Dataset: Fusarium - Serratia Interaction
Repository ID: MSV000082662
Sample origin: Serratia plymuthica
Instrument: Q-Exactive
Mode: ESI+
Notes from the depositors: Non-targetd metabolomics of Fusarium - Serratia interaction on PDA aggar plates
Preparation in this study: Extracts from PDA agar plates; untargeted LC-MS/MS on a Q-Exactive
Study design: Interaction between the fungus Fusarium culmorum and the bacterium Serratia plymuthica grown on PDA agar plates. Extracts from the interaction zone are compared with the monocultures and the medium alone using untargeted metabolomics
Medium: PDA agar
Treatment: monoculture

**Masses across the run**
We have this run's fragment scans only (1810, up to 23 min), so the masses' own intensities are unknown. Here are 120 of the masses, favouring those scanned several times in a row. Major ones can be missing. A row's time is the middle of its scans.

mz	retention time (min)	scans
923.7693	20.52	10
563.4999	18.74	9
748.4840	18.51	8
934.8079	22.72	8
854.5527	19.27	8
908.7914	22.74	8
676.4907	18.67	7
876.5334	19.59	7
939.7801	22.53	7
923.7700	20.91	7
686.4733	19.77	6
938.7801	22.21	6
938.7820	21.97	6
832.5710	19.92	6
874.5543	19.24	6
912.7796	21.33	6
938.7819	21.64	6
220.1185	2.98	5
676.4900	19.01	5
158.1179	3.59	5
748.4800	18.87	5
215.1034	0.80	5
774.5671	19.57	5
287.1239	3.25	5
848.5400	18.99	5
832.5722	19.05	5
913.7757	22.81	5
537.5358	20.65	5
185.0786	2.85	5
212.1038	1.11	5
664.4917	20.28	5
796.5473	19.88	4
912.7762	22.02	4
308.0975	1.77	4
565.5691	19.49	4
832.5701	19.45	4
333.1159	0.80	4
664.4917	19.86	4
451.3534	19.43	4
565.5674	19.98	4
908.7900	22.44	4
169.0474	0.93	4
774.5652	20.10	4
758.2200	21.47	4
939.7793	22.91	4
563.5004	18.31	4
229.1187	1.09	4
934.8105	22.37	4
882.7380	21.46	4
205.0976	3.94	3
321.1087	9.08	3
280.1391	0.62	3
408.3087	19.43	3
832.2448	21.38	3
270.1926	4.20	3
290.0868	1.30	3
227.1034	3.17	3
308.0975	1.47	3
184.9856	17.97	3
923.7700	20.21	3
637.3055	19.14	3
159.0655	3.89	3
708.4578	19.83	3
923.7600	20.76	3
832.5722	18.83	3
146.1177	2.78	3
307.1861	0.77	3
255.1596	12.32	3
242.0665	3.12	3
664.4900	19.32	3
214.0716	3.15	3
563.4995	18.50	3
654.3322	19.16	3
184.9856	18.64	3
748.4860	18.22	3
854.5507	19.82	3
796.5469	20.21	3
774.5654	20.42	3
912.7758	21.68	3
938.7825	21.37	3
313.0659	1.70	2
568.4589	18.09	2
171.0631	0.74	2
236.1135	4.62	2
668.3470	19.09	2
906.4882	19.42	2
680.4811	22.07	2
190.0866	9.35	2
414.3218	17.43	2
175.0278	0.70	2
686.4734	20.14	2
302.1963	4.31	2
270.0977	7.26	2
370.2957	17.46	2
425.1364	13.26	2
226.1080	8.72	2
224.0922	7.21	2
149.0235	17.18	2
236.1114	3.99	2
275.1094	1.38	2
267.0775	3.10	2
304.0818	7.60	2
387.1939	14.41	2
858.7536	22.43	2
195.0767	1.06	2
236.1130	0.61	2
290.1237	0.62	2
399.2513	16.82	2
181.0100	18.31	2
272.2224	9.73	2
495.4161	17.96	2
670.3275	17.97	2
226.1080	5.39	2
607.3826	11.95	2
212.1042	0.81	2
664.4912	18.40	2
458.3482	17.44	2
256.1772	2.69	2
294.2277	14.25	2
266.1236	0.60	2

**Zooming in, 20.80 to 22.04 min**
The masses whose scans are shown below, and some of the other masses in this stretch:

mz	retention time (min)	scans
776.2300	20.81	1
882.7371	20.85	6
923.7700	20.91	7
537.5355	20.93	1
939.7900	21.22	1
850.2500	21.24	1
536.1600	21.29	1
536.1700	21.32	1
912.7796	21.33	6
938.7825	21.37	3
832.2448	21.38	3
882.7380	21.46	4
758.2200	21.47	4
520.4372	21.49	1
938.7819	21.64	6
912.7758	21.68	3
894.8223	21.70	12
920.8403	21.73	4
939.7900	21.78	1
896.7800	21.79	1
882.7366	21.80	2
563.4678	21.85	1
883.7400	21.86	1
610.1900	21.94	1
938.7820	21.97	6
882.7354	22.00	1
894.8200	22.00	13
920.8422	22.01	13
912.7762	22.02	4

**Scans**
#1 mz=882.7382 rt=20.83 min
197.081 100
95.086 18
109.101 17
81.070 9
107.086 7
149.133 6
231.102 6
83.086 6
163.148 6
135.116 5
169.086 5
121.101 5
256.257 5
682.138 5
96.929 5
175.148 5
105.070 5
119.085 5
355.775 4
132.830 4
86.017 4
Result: [M+NH4]+ of C59H92O4, probably Ubiquinol, COc1c(O)c(C)c(CC=C(C)CCC=C(C)CCC=C(C)CCC=C(C)CCC=C(C)CCC=C(C)CCC=C(C)CCC=C(C)CCC=C(C)CCC=C(C)C)c(O)c1OC. Likely class: Prenol lipids.
Possible structures for C59H92O4 [M+NH4]+ (probability):
- Ubiquinol, COc1c(O)c(C)c(CC=C(C)CCC=C(C)CCC=C(C)CCC=C(C)CCC=C(C)CCC=C(C)CCC=C(C)CCC=C(C)CCC=C(C)CCC=C(C)C)c(O)c1OC 72%
- none of these 28%
Fragment ions:
- 81.070 = C6H9+
- 83.086 = C6H11+
- 95.086 = C7H11+
- 105.070 = C8H9+
- 107.086 = C8H11+
- 109.101 = C8H13+
- 119.085 = C9H11+
- 121.101 = C9H13+
- 135.116 = C10H15+
- 149.133 = C11H17+
- 163.148 = C12H19+
- 169.086 = C9H13O3+
- 175.148 = C13H19+
- 197.081 = C10H13O4+
- 231.102 = C14H15O3+

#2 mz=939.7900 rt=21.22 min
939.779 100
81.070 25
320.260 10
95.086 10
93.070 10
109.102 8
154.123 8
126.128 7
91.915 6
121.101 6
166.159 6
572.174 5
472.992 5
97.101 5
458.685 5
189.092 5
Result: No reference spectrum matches. Formula: undetermined. By mass alone: 166.159 C11H20N+, 154.123 C9H16NO+, 126.128 C8H16N+, 121.101 C9H13+, 109.102 C8H13+, 97.101 C7H13+, 95.086 C7H11+, 93.070 C7H9+, 81.070 C6H9+.

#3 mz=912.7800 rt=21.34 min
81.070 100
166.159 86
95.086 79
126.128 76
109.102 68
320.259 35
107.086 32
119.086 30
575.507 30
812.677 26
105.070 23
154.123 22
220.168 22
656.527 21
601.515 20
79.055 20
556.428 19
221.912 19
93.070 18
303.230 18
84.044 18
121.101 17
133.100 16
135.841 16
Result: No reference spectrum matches. Formula: undetermined. By mass alone: 166.159 C11H20N+, 154.123 C9H16NO+, 126.128 C8H16N+, 121.101 C9H13+, 119.086 C9H11+, 109.102 C8H13+, 107.086 C8H11+, 105.070 C8H9+, 95.086 C7H11+, 93.070 C7H9+, 84.044 C4H6NO+, 81.070 C6H9+, 79.055 C6H7+. Commonly read as 84.044 (glutamate or glutamine fragment), though other structures fit.

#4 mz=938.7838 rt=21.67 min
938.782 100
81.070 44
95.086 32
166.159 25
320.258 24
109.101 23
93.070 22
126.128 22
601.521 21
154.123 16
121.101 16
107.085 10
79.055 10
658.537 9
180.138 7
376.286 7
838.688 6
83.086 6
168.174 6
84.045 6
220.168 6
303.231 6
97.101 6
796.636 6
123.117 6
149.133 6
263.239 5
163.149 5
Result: Ion formula probably C59H104NO7+.
Fragment ions:
- 79.055 = C6H7+
- 81.070 = C6H9+
- 83.086 = C6H11+
- 84.045 = C4H6NO+
- 93.070 = C7H9+
- 95.086 = C7H11+
- 97.101 = C7H13+
- 107.085 = C8H11+
- 109.101 = C8H13+
- 121.101 = C9H13+
- 123.117 = C9H15+
- 126.128 = C8H16N+
- 149.133 = C11H17+
- 154.123 = C9H16NO+
- 163.149 = C12H19+
- 166.159 = C11H20N+
- 168.174 = C11H22N+
- 180.138 = C11H18NO+
- 263.239 = C18H31O+
- 303.231 = C20H31O2+
- 320.258 = C20H34NO2+
- 376.286 = C23H38NO3+
- 601.521 = C39H69O4+
- 838.688 = C57H90O4+•
- 938.782 = precursor

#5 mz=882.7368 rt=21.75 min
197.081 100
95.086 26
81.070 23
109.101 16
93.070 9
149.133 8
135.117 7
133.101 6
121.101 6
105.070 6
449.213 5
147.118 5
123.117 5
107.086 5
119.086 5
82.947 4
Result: [M+NH4]+ of C59H92O4, probably Ubiquinol, COc1c(O)c(C)c(CC=C(C)CCC=C(C)CCC=C(C)CCC=C(C)CCC=C(C)CCC=C(C)CCC=C(C)CCC=C(C)CCC=C(C)CCC=C(C)C)c(O)c1OC. Likely class: Prenol lipids.
Possible structures for C59H92O4 [M+NH4]+ (probability):
- Ubiquinol, COc1c(O)c(C)c(CC=C(C)CCC=C(C)CCC=C(C)CCC=C(C)CCC=C(C)CCC=C(C)CCC=C(C)CCC=C(C)CCC=C(C)CCC=C(C)C)c(O)c1OC 73%
- none of these 27%
Fragment ions:
- 81.070 = C6H9+
- 93.070 = C7H9+
- 95.086 = C7H11+
- 105.070 = C8H9+
- 107.086 = C8H11+
- 109.101 = C8H13+
- 119.086 = C9H11+
- 121.101 = C9H13+
- 123.117 = C9H15+
- 133.101 = C10H13+
- 135.117 = C10H15+
- 147.118 = C11H15+
- 149.133 = C11H17+
- 197.081 = C10H13O4+

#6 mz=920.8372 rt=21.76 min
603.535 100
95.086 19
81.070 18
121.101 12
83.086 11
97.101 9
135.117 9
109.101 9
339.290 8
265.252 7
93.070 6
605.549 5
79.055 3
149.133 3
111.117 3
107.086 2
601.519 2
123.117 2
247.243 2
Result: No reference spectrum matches. Formula: undetermined. By mass alone: 135.117 C10H15+, 121.101 C9H13+, 109.101 C8H13+, 97.101 C7H13+, 95.086 C7H11+, 93.070 C7H9+, 83.086 C6H11+, 81.070 C6H9+.

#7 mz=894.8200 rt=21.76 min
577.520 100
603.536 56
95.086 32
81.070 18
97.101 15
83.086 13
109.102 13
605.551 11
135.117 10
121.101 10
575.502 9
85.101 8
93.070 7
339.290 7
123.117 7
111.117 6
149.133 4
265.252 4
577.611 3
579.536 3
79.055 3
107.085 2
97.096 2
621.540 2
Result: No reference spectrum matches. Formula: undetermined. By mass alone: 135.117 C10H15+, 123.117 C9H15+, 121.101 C9H13+, 111.117 C8H15+, 109.102 C8H13+, 97.101 C7H13+, 95.086 C7H11+, 93.070 C7H9+, 85.101 C6H13+, 83.086 C6H11+, 81.070 C6H9+.

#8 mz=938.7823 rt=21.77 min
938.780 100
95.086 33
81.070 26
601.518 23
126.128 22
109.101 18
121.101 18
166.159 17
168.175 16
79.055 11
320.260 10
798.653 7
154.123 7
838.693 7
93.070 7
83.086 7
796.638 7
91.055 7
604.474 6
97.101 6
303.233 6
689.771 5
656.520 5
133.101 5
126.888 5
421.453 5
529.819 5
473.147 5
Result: Ion formula probably C59H104NO7+.
Fragment ions:
- 79.055 = C6H7+
- 81.070 = C6H9+
- 83.086 = C6H11+
- 91.055 = C7H7+
- 93.070 = C7H9+
- 95.086 = C7H11+
- 97.101 = C7H13+
- 109.101 = C8H13+
- 121.101 = C9H13+
- 126.128 = C8H16N+
- 133.101 = C10H13+
- 154.123 = C9H16NO+
- 166.159 = C11H20N+
- 168.175 = C11H22N+
- 303.233 = C20H31O2+
- 320.260 = C20H34NO2+
- 601.518 = C39H69O4+
- 838.693 = C53H92NO6+ (C6H12O lost)
- 938.780 = precursor

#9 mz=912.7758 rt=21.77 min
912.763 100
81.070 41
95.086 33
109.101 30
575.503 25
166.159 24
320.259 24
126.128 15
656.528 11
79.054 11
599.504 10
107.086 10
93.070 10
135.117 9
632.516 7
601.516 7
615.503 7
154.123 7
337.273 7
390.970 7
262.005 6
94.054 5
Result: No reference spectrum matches. Formula: undetermined. By mass alone: 166.159 C11H20N+, 135.117 C10H15+, 126.128 C8H16N+, 109.101 C8H13+, 107.086 C8H11+, 95.086 C7H11+, 93.070 C7H9+, 81.070 C6H9+, 79.054 C6H7+.

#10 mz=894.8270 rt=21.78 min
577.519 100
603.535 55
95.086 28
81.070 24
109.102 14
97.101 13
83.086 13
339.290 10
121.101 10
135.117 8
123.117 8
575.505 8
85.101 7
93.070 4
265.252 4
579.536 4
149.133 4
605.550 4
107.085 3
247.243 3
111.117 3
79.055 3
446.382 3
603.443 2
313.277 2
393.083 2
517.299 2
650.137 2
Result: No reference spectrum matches. Formula: undetermined. By mass alone: 135.117 C10H15+, 123.117 C9H15+, 121.101 C9H13+, 109.102 C8H13+, 97.101 C7H13+, 95.086 C7H11+, 85.101 C6H13+, 83.086 C6H11+, 81.070 C6H9+.

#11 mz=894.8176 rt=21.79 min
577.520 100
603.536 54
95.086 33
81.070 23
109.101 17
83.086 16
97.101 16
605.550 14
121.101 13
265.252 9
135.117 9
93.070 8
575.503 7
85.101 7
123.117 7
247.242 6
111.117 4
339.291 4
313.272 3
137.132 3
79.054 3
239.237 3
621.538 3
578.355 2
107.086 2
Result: Ion C55H108NO7+, likely [M+NH4]+ of C55H104O7; structure open. Likely class: Glycerolipids. This scan alone may not settle the call.
Fragment ions:
- 81.070 = C6H9+
- 83.086 = C6H11+
- 85.101 = C6H13+
- 93.070 = C7H9+
- 95.086 = C7H11+
- 97.101 = C7H13+
- 109.101 = C8H13+
- 111.117 = C8H15+
- 121.101 = C9H13+
- 123.117 = C9H15+
- 135.117 = C10H15+
- 247.242 = C18H31+
- 265.252 = C18H33O+
- 577.520 = C37H69O4+
- 605.550 = C39H73O4+

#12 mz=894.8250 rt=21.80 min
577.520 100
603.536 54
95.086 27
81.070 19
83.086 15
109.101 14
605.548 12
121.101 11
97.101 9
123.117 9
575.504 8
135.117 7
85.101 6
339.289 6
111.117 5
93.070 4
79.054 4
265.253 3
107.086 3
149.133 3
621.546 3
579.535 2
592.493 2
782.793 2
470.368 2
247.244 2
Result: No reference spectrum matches. Formula: undetermined. By mass alone: 135.117 C10H15+, 123.117 C9H15+, 121.101 C9H13+, 111.117 C8H15+, 109.101 C8H13+, 97.101 C7H13+, 95.086 C7H11+, 85.101 C6H13+, 83.086 C6H11+, 81.070 C6H9+.

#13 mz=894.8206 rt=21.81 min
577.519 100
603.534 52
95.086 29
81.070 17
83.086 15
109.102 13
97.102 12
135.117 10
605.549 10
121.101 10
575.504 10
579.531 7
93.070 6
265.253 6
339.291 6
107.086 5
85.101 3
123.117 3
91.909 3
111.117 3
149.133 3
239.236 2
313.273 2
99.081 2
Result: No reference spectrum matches. Formula: undetermined. By mass alone: 135.117 C10H15+, 121.101 C9H13+, 109.102 C8H13+, 107.086 C8H11+, 97.102 C7H13+, 95.086 C7H11+, 93.070 C7H9+, 83.086 C6H11+, 81.070 C6H9+.

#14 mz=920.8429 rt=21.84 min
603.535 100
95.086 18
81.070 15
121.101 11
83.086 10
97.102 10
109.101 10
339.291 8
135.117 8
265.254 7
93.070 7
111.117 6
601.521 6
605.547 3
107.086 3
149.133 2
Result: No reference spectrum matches. Formula: undetermined. By mass alone: 135.117 C10H15+, 121.101 C9H13+, 111.117 C8H15+, 109.101 C8H13+, 97.102 C7H13+, 95.086 C7H11+, 93.070 C7H9+, 83.086 C6H11+, 81.070 C6H9+.

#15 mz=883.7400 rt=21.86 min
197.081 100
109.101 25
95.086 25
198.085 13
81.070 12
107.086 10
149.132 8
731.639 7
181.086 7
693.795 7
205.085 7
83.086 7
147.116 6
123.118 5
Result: Tentatively Ubiquinol, COc1c(O)c(C)c(CC=C(C)CCC=C(C)CCC=C(C)CCC=C(C)CCC=C(C)CCC=C(C)CCC=C(C)CCC=C(C)CCC=C(C)CCC=C(C)C)c(O)c1OC (C59H92O4, [M+NH4]+). The selected precursor is its M+1 isotope peak.

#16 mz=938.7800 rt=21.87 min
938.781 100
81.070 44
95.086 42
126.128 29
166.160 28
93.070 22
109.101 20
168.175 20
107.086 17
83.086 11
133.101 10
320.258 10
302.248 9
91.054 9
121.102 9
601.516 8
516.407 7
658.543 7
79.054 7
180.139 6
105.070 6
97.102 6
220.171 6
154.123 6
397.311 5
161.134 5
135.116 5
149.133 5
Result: Ion formula probably C59H104NO7+.
Fragment ions:
- 79.054 = C6H7+
- 81.070 = C6H9+
- 83.086 = C6H11+
- 91.054 = C7H7+
- 93.070 = C7H9+
- 95.086 = C7H11+
- 97.102 = C7H13+
- 105.070 = C8H9+
- 107.086 = C8H11+
- 109.101 = C8H13+
- 121.102 = C9H13+
- 126.128 = C8H16N+
- 133.101 = C10H13+
- 135.116 = C10H15+
- 149.133 = C11H17+
- 154.123 = C9H16NO+
- 166.160 = C11H20N+
- 168.175 = C11H22N+
- 180.139 = C11H18NO+
- 302.248 = C20H32NO+
- 320.258 = C20H34NO2+
- 397.311 = C27H41O2+
- 516.407 = C32H54NO4+
- 601.516 = C39H69O4+
- 658.543 = C41H72NO5+
- 938.781 = precursor

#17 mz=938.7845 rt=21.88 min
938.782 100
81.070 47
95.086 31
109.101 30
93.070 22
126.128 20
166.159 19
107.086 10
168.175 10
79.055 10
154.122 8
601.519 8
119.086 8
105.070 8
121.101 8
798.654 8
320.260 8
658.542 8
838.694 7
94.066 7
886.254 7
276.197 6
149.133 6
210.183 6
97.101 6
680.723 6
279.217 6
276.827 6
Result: Ion formula probably C59H104NO7+.
Fragment ions:
- 79.055 = C6H7+
- 81.070 = C6H9+
- 93.070 = C7H9+
- 94.066 = C6H8N+
- 95.086 = C7H11+
- 97.101 = C7H13+
- 105.070 = C8H9+
- 107.086 = C8H11+
- 109.101 = C8H13+
- 119.086 = C9H11+
- 121.101 = C9H13+
- 126.128 = C8H16N+
- 149.133 = C11H17+
- 154.122 = C9H16NO+
- 166.159 = C11H20N+
- 168.175 = C11H22N+
- 276.197 = C17H26NO2+
- 279.217 = C14H31O5+
- 320.260 = C20H34NO2+
- 601.519 = C39H69O4+
- 658.542 = C41H72NO5+
- 680.723 = C49H92+•
- 838.694 = C53H92NO6+ (C6H12O lost)
- 938.782 = precursor

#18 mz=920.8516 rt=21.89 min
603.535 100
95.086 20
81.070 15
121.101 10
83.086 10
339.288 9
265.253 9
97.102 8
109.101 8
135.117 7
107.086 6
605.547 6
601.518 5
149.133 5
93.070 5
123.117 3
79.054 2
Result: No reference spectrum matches. Formula: undetermined. By mass alone: 149.133 C11H17+, 135.117 C10H15+, 121.101 C9H13+, 109.101 C8H13+, 107.086 C8H11+, 97.102 C7H13+, 95.086 C7H11+, 83.086 C6H11+, 81.070 C6H9+.

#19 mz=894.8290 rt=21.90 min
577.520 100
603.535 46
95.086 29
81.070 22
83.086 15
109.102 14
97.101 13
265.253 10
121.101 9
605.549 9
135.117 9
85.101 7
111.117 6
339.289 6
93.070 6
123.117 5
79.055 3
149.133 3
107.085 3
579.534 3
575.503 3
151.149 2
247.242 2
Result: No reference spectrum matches. Formula: undetermined. By mass alone: 135.117 C10H15+, 123.117 C9H15+, 121.101 C9H13+, 111.117 C8H15+, 109.102 C8H13+, 97.101 C7H13+, 95.086 C7H11+, 93.070 C7H9+, 85.101 C6H13+, 83.086 C6H11+, 81.070 C6H9+.

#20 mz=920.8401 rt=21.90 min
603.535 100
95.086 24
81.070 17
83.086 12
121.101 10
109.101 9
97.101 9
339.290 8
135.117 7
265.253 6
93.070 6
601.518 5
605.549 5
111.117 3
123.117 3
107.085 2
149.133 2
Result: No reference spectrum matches. Formula: undetermined. By mass alone: 135.117 C10H15+, 121.101 C9H13+, 109.101 C8H13+, 97.101 C7H13+, 95.086 C7H11+, 93.070 C7H9+, 83.086 C6H11+, 81.070 C6H9+.

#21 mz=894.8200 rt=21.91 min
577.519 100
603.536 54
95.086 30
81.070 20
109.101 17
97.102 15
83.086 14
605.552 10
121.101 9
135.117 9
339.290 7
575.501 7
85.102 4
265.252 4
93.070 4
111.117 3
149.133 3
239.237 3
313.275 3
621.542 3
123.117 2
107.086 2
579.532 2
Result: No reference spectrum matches. Formula: undetermined. By mass alone: 135.117 C10H15+, 121.101 C9H13+, 109.101 C8H13+, 97.102 C7H13+, 95.086 C7H11+, 83.086 C6H11+, 81.070 C6H9+.

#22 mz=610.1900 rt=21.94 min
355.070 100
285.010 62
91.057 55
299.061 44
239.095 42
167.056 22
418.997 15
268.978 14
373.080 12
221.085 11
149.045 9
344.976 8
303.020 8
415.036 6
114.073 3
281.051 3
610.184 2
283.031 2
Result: Likely siloxane background ion.

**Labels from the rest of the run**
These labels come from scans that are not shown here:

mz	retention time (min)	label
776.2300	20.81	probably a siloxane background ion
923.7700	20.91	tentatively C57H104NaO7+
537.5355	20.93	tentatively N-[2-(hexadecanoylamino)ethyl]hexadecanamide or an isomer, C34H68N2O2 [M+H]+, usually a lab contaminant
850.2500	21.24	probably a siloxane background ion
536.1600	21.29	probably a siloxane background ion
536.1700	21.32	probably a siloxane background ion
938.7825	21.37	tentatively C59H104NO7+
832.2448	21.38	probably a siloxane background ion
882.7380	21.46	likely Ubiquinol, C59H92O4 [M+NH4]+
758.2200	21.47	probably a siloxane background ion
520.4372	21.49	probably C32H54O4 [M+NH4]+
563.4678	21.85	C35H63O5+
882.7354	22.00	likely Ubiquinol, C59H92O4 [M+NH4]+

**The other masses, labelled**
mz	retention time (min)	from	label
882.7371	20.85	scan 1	likely Ubiquinol, C59H92O4 [M+NH4]+
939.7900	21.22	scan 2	no label
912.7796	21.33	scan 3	no label
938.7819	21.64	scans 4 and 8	tentatively C59H104NO7+
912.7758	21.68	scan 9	no label
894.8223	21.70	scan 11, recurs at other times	probably C55H104O7 [M+NH4]+ (perhaps background, or a peak's tail)
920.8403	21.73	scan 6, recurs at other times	no label (perhaps background, or a peak's tail)
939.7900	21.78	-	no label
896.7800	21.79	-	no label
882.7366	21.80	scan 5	likely Ubiquinol, C59H92O4 [M+NH4]+
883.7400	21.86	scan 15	perhaps an isotope peak of C59H96NO4+
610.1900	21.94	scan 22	probably a siloxane background ion
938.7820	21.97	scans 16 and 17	tentatively C59H104NO7+
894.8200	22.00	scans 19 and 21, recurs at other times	no label (perhaps background, or a peak's tail)
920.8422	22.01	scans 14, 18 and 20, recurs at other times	no label (perhaps background, or a peak's tail)
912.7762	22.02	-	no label